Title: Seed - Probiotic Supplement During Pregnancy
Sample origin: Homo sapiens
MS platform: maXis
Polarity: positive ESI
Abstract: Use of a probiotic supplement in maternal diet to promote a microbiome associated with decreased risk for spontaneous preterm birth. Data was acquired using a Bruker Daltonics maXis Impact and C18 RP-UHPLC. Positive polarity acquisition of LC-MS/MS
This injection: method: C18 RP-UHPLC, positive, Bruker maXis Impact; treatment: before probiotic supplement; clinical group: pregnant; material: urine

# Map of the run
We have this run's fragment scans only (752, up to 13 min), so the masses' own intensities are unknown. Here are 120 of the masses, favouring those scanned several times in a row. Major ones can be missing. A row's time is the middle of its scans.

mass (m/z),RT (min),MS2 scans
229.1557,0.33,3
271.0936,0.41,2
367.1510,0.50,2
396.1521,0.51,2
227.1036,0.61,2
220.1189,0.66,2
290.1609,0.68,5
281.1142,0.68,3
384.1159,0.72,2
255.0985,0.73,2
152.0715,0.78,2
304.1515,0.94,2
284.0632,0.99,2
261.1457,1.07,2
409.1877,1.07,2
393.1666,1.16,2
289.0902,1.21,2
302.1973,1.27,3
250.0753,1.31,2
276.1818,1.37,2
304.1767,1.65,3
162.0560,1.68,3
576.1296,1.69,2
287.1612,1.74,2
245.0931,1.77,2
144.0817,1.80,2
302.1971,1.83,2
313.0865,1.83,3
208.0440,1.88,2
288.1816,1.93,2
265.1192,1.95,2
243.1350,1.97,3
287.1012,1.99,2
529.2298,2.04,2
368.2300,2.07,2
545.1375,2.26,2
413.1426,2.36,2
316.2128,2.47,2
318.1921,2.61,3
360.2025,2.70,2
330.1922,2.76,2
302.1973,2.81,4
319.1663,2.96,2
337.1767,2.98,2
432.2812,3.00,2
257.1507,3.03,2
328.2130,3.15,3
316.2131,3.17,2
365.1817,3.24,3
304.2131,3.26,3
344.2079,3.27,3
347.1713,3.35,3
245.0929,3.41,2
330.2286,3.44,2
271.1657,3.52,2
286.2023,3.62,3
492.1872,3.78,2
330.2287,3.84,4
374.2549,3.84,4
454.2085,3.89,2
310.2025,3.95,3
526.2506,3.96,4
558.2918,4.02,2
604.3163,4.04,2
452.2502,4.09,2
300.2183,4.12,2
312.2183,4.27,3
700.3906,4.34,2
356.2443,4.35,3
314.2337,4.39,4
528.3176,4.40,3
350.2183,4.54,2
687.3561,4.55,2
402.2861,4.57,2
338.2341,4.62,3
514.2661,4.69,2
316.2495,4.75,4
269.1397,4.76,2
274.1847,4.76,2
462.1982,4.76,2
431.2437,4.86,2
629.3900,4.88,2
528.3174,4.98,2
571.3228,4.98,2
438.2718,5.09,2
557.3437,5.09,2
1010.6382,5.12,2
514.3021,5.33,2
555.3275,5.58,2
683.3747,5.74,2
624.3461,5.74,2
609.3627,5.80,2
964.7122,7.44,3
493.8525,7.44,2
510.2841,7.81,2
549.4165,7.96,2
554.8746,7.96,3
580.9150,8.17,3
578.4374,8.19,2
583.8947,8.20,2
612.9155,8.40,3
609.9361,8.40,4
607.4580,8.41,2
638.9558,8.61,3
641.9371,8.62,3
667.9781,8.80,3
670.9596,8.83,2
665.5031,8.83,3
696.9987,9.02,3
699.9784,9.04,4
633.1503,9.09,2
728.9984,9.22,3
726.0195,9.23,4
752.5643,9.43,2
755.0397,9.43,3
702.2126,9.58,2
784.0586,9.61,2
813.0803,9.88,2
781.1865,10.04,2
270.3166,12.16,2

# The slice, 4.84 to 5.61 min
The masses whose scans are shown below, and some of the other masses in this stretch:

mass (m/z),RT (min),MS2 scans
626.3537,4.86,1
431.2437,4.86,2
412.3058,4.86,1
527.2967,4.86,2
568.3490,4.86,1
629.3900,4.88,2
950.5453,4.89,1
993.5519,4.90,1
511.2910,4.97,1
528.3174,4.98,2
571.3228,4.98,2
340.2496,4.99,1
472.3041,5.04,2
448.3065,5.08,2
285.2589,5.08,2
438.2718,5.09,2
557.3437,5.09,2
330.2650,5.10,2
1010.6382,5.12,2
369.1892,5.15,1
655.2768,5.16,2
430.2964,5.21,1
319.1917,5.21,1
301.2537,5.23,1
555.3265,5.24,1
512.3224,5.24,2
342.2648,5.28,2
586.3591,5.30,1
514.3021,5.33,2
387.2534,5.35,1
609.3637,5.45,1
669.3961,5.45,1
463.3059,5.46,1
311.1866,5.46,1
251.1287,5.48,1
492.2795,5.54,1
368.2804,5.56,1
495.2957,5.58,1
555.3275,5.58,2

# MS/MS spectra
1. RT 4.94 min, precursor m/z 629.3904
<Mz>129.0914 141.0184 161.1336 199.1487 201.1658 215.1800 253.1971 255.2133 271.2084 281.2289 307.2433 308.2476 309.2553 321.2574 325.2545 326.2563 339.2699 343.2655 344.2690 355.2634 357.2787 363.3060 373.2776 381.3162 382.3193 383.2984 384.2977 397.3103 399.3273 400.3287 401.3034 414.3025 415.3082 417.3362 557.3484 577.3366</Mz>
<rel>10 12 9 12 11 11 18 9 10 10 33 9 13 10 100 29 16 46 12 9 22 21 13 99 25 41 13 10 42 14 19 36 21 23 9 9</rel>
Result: C33H57O11+; most likely C33H56O11 as [M+H]+. No structure assigned. This scan alone may not settle the call. Confidence 0.89.
Peak formulas, by exact mass:
  557.3484 = C33H49O7+
  415.3082 = C23H43O6+
  399.3273 = C27H43O2+
  373.2776 = C24H37O3+
  343.2655 = C23H35O2+
  339.2699 = C24H35O+
  325.2545 = C23H33O+
  307.2433 = C23H31+
  281.2289 = C21H29+
  271.2084 = C19H27O+
  255.2133 = C19H27+
  253.1971 = C19H25+
  215.1800 = C16H23+
  201.1658 = C15H21+
  199.1487 = C15H19+
  161.1336 = C12H17+
  141.0184 = C6H5O4+
  129.0914 = C7H13O2+

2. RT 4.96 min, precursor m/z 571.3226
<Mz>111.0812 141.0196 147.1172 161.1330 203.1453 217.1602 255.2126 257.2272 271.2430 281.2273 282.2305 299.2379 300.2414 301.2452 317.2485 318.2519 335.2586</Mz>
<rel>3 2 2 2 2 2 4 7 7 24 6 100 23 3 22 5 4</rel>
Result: Formula candidates: C32H47N2O5S+, score 0.12. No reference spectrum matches.

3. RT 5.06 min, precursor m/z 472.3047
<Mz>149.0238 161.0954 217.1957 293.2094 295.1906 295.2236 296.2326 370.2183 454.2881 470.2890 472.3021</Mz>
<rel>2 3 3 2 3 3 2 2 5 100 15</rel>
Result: Composition C26H43NNaO5+; not identified further. This scan alone may not settle the call.

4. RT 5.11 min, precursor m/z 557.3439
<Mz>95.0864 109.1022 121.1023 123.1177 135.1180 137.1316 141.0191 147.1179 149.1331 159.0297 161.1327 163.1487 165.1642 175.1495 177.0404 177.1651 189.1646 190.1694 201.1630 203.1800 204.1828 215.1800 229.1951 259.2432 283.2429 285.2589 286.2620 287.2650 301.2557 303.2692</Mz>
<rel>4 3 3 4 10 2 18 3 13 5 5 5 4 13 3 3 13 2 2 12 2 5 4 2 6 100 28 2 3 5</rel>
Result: C28H49N2O9+; most likely C28H45NO9 as [M+NH4]+. No structure assigned. Confidence 0.76.
Peak formulas, by exact mass:
  303.2692 = C21H35O+
  285.2589 = C21H33+
  283.2429 = C21H31+
  215.1800 = C16H23+
  203.1800 = C15H23+
  189.1646 = C14H21+
  175.1495 = C13H19+
  165.1642 = C12H21+
  163.1487 = C12H19+
  161.1327 = C12H17+
  159.0297 = C6H7O5+
  149.1331 = C11H17+
  141.0191 = C6H5O4+
  135.1180 = C10H15+
  95.0864 = C7H11+
Candidates for C28H45NO9 [M+NH4]+, with the chance of each:
  CC(OC1OC(C(=O)O)C(O)C(O)C1O)C1CCC2C3CCC4CC(OC(N)=O)CCC4(C)C3CCC12C (in silico): 0.07
  CC(OC(N)=O)C1CCC2C3CCC4CC(OC5OC(C(=O)O)C(O)C(O)C5O)CCC4(C)C3CCC12C (in silico): 0.03
  other: 0.90

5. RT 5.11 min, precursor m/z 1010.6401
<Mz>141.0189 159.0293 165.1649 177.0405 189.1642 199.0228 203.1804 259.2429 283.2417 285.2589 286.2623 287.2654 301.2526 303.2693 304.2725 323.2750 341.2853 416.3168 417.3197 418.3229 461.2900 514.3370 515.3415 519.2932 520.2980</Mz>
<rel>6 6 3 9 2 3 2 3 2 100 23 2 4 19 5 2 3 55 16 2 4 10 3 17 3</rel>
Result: C54H92NO16+; most likely C27H44O8 as [2M+NH4]+. No structure assigned. This ion alone may not settle the call. Confidence 0.83.
Peak formulas, by exact mass:
  519.2932 = C36H39O3+
  461.2900 = C27H41O6+
  416.3168 = C26H42NO3+
  303.2693 = C21H35O+
  285.2589 = C21H33+
  177.0405 = C6H9O6+
  159.0293 = C6H7O5+
  141.0189 = C6H5O4+

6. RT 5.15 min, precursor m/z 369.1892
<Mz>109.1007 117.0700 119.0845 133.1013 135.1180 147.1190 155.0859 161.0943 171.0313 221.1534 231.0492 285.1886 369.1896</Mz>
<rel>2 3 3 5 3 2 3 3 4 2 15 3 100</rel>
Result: Low-mass fragments fit 155.0859 C12H11+, 135.1180 C10H15+, 133.1013 C10H13+, 117.0700 C9H9+. No confident formula. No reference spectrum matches.

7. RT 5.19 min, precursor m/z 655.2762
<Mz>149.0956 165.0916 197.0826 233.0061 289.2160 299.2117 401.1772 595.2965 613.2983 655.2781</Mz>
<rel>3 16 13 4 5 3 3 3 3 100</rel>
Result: Best ion formula, uncertain: C36H39N4O8+. This scan alone may not settle the call. Confidence 0.80.
Peak formulas, by exact mass:
  655.2781 = precursor
  289.2160 = C17H27N3O+•
  233.0061 = C6H5N2O8+
  165.0916 = C10H13O2+
  149.0956 = C8H11N3+•
Candidates for C36H38N4O8 [M+H]+, with the chance of each:
  CCC(O)(CC)C(=O)CC1Cc2ccc3c(c2)C2(c4ccccc4NC2O3)c2oc(nc2-c2nc(C(=O)OC)co2)C(C(C)C)NC1=O: 0.04
  COc1ccc(CCNC(=O)c2c3nc4c(C(=O)NCCc5ccc(OC)c(OC)c5)ccc(C)c4oc-3c(C)c(=O)c2N)cc1OC: 0.03
  COC(=O)c1coc(-c2nc3oc2C24c5ccccc5NC2Oc2ccc(cc24)CC(CC(=O)C(O)C(C)(C)C)C(=O)NC3C(C)C)n1: 0.03
  other: 0.90

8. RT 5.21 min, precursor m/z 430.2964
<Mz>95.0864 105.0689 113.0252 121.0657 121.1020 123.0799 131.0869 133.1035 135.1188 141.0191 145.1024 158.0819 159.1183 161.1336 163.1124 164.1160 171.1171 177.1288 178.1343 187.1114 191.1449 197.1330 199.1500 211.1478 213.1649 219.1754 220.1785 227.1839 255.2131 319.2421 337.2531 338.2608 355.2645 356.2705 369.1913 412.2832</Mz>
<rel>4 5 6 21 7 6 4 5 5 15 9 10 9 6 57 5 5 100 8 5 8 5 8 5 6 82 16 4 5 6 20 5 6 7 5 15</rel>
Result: Composition C26H40NO4+; not identified further. Confidence 0.99.
Peak formulas, by exact mass:
  355.2645 = C24H35O2+ loss of C2H5NO2
  337.2531 = C24H33O+ loss of C2H7NO3
  255.2131 = C19H27+
  219.1754 = C15H23O+
  213.1649 = C16H21+
  199.1500 = C15H19+
  197.1330 = C15H17+
  191.1449 = C13H19O+
  177.1288 = C12H17O+
  171.1171 = C13H15+
  163.1124 = C11H15O+
  161.1336 = C12H17+
  159.1183 = C12H15+
  158.0819 = C7H12NO3+
  145.1024 = C11H13+
  141.0191 = C6H5O4+
  131.0869 = C10H11+
  121.1020 = C9H13+
  121.0657 = C8H9O+
  95.0864 = C7H11+

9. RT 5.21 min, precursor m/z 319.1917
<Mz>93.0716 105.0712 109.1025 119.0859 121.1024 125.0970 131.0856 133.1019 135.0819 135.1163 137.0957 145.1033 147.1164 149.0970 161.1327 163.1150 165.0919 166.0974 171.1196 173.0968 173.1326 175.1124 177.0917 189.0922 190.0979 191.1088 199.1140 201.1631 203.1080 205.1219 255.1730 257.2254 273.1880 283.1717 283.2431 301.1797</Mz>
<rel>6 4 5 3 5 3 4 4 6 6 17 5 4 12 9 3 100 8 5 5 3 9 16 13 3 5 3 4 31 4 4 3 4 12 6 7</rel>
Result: C19H27O4+; most likely C19H26O4 as [M+H]+. No structure assigned. Confidence 0.82.
Peak formulas, by exact mass:
  283.1717 = C19H23O2+ loss of 2 H2O
  203.1080 = C13H15O2+
  191.1088 = C12H15O2+
  189.0922 = C12H13O2+
  177.0917 = C11H13O2+
  175.1124 = C12H15O+
  173.0968 = C12H13O+
  165.0919 = C10H13O2+
  161.1327 = C12H17+
  149.0970 = C10H13O+
  135.0819 = C9H11O+
  133.1019 = C10H13+
  121.1024 = C9H13+
  109.1025 = C8H13+
Candidates for C19H26O4 [M+H]+, with the chance of each:
  Cc1c(C)c2c(c(C)c1O)C=CC(C)(CCCC(C)C(=O)O)O2 (in silico): 0.12
  other: 0.88

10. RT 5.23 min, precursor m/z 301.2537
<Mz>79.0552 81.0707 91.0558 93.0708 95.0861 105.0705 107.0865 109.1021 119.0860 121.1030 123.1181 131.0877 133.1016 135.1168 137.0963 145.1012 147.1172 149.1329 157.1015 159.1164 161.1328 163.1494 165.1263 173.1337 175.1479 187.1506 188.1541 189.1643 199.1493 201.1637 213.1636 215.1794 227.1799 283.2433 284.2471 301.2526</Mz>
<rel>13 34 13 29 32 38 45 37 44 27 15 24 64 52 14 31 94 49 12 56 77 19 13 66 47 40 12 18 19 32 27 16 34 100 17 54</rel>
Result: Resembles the [M+H-H2O]+ spectrum of Agatholal (C=C1CCC2C(C)(C=O)CCCC2(C)C1CCC(C)=CCO, m/z 287.2369); the precursor differs by +CH2. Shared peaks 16, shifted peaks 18. That gives C21H33O+. Most simply one more CH2 (methylated form or homolog), position undetermined. The link is tentative.
Peak formulas, by exact mass:
  301.2526 = precursor
  283.2433 = C21H31+ loss of H2O
  227.1799 = C17H23+ loss of C4H10O
  199.1493 = C15H19+
  189.1643 = C14H21+
  173.1337 = C13H17+
  163.1494 = C12H19+
  161.1328 = C12H17+
  157.1015 = C12H13+
  149.1329 = C11H17+
  147.1172 = C11H15+
  145.1012 = C11H13+
  137.0963 = C9H13O+
  135.1168 = C10H15+
  133.1016 = C10H13+
  123.1181 = C9H15+
  119.0860 = C9H11+
  109.1021 = C8H13+
  107.0865 = C8H11+
  105.0705 = C8H9+
  95.0861 = C7H11+
  93.0708 = C7H9+
  91.0558 = C7H7+
  81.0707 = C6H9+
  79.0552 = C6H7+

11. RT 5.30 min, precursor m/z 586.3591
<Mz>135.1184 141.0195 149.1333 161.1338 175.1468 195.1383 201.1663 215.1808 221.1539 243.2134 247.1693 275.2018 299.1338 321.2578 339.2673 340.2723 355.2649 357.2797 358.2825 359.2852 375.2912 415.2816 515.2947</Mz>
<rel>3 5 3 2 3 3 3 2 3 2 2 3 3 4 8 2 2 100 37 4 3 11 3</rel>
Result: C30H52NO10+; most likely C30H48O10 as [M+NH4]+. No structure assigned. Confidence 0.96. Class: Steroids and steroid derivatives.
Peak formulas, by exact mass:
  357.2797 = C24H37O2+
  141.0195 = C6H5O4+
Candidates for C30H48O10 [M+NH4]+, with the chance of each:
  CC(CCC(=O)O)C1CCC2C3C(O)CC4CC(OC5OC(C(=O)O)C(O)C(O)C5O)CCC4(C)C3CCC12C: 0.14
  chenodeoxycholoyl-24-O-(beta-glucuronate), CC(CCC(=O)OC1OC(C(=O)O)C(O)C(O)C1O)C1CCC2C3C(O)CC4CC(O)CCC4(C)C3CCC12C: 0.11
  hyodeoxycholate 6-O-(beta-glucuronate), CC(CCC(=O)O)C1CCC2C3CC(OC4OC(C(=O)O)C(O)C(O)C4O)C4CC(O)CCC4(C)C3CCC12C: 0.06
  deoxycholic acid 3-glucuronide, CC(CCC(=O)O)C1CCC2C3CCC4CC(OC5OC(C(=O)O)C(O)C(O)C5O)CCC4(C)C3CC(O)C12C: 0.05
  other: 0.64

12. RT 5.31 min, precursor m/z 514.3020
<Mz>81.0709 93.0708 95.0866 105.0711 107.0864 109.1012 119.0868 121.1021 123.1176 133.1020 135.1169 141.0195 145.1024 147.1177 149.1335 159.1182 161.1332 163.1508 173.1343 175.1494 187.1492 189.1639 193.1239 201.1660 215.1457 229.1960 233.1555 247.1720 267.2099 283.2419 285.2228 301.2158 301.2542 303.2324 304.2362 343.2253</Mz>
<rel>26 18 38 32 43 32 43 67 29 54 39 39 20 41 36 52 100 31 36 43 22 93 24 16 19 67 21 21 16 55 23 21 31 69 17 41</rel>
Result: Formula candidates: C26H44NO9+, score 0.61. Under C26H44NO9+: fragment formulas: 303.2324 C20H31O2+, 301.2542 C21H33O+, 285.2228 C20H29O+, 247.1720 C16H23O2+, 233.1555 C15H21O2+, 229.1960 C17H25+, 201.1660 C15H21+, 193.1239 C12H17O2+, 189.1639 C14H21+, 187.1492 C14H19+, 175.1494 C13H19+, 173.1343 C13H17+, 161.1332 C12H17+, 159.1182 C12H15+, 149.1335 C11H17+, 147.1177 C11H15+, 145.1024 C11H13+, 141.0195 C6H5O4+, 135.1169 C10H15+, 133.1020 C10H13+, 123.1176 C9H15+, 121.1021 C9H13+, 119.0868 C9H11+, 109.1012 C8H13+, 107.0864 C8H11+, 105.0711 C8H9+, 95.0866 C7H11+, 93.0708 C7H9+, 81.0709 C6H9+. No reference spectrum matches.

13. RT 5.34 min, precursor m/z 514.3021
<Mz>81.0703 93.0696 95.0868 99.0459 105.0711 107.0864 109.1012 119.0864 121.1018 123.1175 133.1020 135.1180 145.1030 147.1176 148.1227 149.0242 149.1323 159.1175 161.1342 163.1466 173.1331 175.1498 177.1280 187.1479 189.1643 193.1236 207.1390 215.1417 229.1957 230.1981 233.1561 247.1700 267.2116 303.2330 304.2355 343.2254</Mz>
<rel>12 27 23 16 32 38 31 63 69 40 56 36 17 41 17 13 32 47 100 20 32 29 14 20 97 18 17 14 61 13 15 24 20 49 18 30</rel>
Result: Formula candidates: C26H44NO9+, score 0.61. Under C26H44NO9+: fragments: 303.2330 C20H31O2+, 267.2116 C20H27+, 247.1700 C16H23O2+, 233.1561 C15H21O2+, 229.1957 C17H25+, 207.1390 C13H19O2+, 193.1236 C12H17O2+, 189.1643 C14H21+, 177.1280 C12H17O+, 175.1498 C13H19+, 173.1331 C13H17+, 161.1342 C12H17+, 159.1175 C12H15+, 149.0242 C8H5O3+, 147.1176 C11H15+, 145.1030 C11H13+, 135.1180 C10H15+, 133.1020 C10H13+, 123.1175 C9H15+, 121.1018 C9H13+, 119.0864 C9H11+, 109.1012 C8H13+, 107.0864 C8H11+, 105.0711 C8H9+, 95.0868 C7H11+, 93.0696 C7H9+, 81.0703 C6H9+. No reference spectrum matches.

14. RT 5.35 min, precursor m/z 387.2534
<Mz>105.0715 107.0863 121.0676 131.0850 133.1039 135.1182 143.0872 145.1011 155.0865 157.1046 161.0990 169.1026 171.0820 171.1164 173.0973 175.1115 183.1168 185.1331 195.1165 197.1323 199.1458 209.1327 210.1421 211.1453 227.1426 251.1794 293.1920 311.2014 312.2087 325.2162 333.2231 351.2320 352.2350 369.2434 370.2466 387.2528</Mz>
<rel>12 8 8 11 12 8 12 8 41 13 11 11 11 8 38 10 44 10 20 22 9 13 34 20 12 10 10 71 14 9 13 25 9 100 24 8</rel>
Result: Composition C24H35O4+; not identified further. Confidence 1.00. Class: Steroids and steroid derivatives.
Peak formulas, by exact mass:
  387.2528 = precursor
  369.2434 = C24H33O3+ loss of H2O
  351.2320 = C24H31O2+ loss of 2 H2O
  333.2231 = C24H29O+ loss of 3 H2O
  312.2087 = C21H28O2+•
  311.2014 = C21H27O2+ loss of C3H8O2
  293.1920 = C21H25O+
  210.1421 = C16H18+•
  209.1327 = C16H17+
  185.1331 = C14H17+
  173.0973 = C12H13O+
  171.0820 = C12H11O+
  169.1026 = C13H13+
  155.0865 = C12H11+
  145.1011 = C11H13+
  143.0872 = C11H11+
  135.1182 = C10H15+
  107.0863 = C8H11+
  105.0715 = C8H9+
Candidates, with the chance of each:
  12alpha-hydroxy-3-oxochola-4,6-dien-24-oate, CC(CCC(=O)O)C1CCC2C3C=CC4=CC(=O)CCC4(C)C3CC(O)C12C as [M+H]+: 0.30
  7alpha,12alpha-dihydroxy-3-oxochol-4-en-24-oate, CC(CCC(=O)O)C1CCC2C3C(O)CC4=CC(=O)CCC4(C)C3CC(O)C12C as [M+H-H2O]+: 0.05
  other: 0.65

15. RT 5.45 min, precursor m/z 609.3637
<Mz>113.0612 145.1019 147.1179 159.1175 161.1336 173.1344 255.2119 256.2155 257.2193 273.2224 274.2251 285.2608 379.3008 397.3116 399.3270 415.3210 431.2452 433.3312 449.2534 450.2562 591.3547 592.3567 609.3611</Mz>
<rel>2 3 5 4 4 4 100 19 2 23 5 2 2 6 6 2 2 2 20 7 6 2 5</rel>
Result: C33H53O10+; most likely C33H52O10 as [M+H]+. No structure assigned. Confidence 0.98. Class: Steroids and steroid derivatives.
Peak formulas, by exact mass:
  609.3611 = precursor
  591.3547 = C33H51O9+ loss of H2O
  399.3270 = C27H43O2+
  397.3116 = C27H41O2+
  273.2224 = C19H29O+
  255.2119 = C19H27+
  161.1336 = C12H17+
  159.1175 = C12H15+
  147.1179 = C11H15+

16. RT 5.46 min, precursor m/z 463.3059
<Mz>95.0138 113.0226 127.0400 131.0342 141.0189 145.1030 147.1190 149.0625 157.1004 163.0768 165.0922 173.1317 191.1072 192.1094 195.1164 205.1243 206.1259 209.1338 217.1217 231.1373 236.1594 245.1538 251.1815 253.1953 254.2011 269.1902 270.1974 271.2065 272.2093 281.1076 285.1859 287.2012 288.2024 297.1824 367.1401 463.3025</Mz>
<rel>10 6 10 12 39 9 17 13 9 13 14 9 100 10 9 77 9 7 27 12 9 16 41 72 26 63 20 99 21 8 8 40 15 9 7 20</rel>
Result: Low-mass fragments fit 145.1030 C11H13+, 127.0400 C6H7O3+, 95.0138 C5H3O2+. No confident formula. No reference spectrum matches.

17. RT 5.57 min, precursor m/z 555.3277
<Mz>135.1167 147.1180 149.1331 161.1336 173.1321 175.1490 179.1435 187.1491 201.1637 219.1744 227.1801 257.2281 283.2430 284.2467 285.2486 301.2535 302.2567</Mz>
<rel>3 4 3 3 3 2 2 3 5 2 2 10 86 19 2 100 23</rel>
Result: C28H47N2O9+; most likely C28H43NO9 as [M+NH4]+. No structure assigned. Confidence 0.73.
Peak formulas, by exact mass:
  301.2535 = C21H33O+
  283.2430 = C21H31+
  257.2281 = C19H29+
  147.1180 = C11H15+
Candidates for C28H43NO9 [M+NH4]+, with the chance of each:
  CC(=O)C1CCC2C3CCC4CC(OC(=O)NC5OC(C(=O)O)C(O)C(O)C5O)CCC4(C)C3CCC12C (in silico): 0.13
  other: 0.87

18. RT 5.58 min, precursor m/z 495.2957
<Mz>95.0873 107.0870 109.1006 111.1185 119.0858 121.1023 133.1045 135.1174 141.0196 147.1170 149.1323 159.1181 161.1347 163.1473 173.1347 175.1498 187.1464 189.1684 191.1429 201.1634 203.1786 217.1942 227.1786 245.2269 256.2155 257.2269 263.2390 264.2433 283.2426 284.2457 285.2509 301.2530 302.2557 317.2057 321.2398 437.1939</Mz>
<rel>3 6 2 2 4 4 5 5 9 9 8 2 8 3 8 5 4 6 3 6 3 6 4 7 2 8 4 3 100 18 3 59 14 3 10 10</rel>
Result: C27H43O8+; most likely C27H42O8 as [M+H]+. No structure assigned. Confidence 0.74. Class: Steroids and steroid derivatives.
Peak formulas, by exact mass:
  301.2530 = C21H33O+
  283.2426 = C21H31+
  257.2269 = C19H29+
  245.2269 = C18H29+
  175.1498 = C13H19+
  147.1170 = C11H15+
  141.0196 = C6H5O4+
  135.1174 = C10H15+
  119.0858 = C9H11+
  107.0870 = C8H11+
Candidates for C27H42O8 [M+H]+, with the chance of each:
  CC(=O)C1CCC2C3CCC4CC(OC5OC(C(=O)O)C(O)C(O)C5O)CCC4(C)C3CCC12C (in silico): 0.19
  other: 0.81

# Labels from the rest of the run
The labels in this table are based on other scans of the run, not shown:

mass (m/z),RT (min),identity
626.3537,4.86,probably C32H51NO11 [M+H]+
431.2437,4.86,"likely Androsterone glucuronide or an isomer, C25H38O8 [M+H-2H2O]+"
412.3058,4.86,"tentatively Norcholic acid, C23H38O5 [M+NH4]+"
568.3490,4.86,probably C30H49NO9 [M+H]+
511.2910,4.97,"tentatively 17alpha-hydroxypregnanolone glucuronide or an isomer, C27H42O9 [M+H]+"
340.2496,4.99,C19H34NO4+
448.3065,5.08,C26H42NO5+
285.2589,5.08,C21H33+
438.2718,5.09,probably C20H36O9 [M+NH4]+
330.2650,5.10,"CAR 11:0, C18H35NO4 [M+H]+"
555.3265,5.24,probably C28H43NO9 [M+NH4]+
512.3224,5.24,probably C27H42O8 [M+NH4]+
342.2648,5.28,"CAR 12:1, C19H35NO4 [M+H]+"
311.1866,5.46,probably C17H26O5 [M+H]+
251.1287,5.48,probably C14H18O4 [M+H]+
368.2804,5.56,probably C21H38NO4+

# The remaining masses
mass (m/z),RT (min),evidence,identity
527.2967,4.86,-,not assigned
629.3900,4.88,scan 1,probably C33H56O11 [M+H]+
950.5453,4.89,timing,probably [2M+NH4]+ of the molecule that gives 431.2437 (likely Androsterone glucuronide or an isomer)
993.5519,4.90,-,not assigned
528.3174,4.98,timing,probably [M+NH4]+ of the molecule that gives 511.2910 (tentatively 17alpha-hydroxypregnanolone glucuronide or an isomer)
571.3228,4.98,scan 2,not assigned
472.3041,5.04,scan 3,probably C26H43NNaO5+
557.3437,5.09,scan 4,probably C28H45NO9 [M+NH4]+
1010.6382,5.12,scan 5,probably C27H44O8 [2M+NH4]+
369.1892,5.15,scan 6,not assigned
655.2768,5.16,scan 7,tentatively C36H39N4O8+
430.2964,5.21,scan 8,C26H40NO4+
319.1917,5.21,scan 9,probably C19H26O4 [M+H]+
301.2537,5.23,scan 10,C21H33O+
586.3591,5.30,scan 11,probably C30H48O10 [M+NH4]+
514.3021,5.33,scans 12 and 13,not assigned
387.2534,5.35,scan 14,C24H35O4+
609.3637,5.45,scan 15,probably C33H52O10 [M+H]+
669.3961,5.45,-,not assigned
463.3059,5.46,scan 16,not assigned
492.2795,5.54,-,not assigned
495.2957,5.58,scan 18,probably C27H42O8 [M+H]+
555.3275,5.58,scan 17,probably C28H43NO9 [M+NH4]+

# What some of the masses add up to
- At 4.86 min, 2 masses probably come from one molecule, likely Androsterone glucuronide or an isomer (C25H38O8): 431.2437 [M+H-2H2O]+ and 950.5453 [2M+NH4]+.
- At 4.97 min, 2 masses probably come from one molecule, tentatively 17alpha-hydroxypregnanolone glucuronide or an isomer (C27H42O9): 511.2910 [M+H]+ and 528.3174 [M+NH4]+.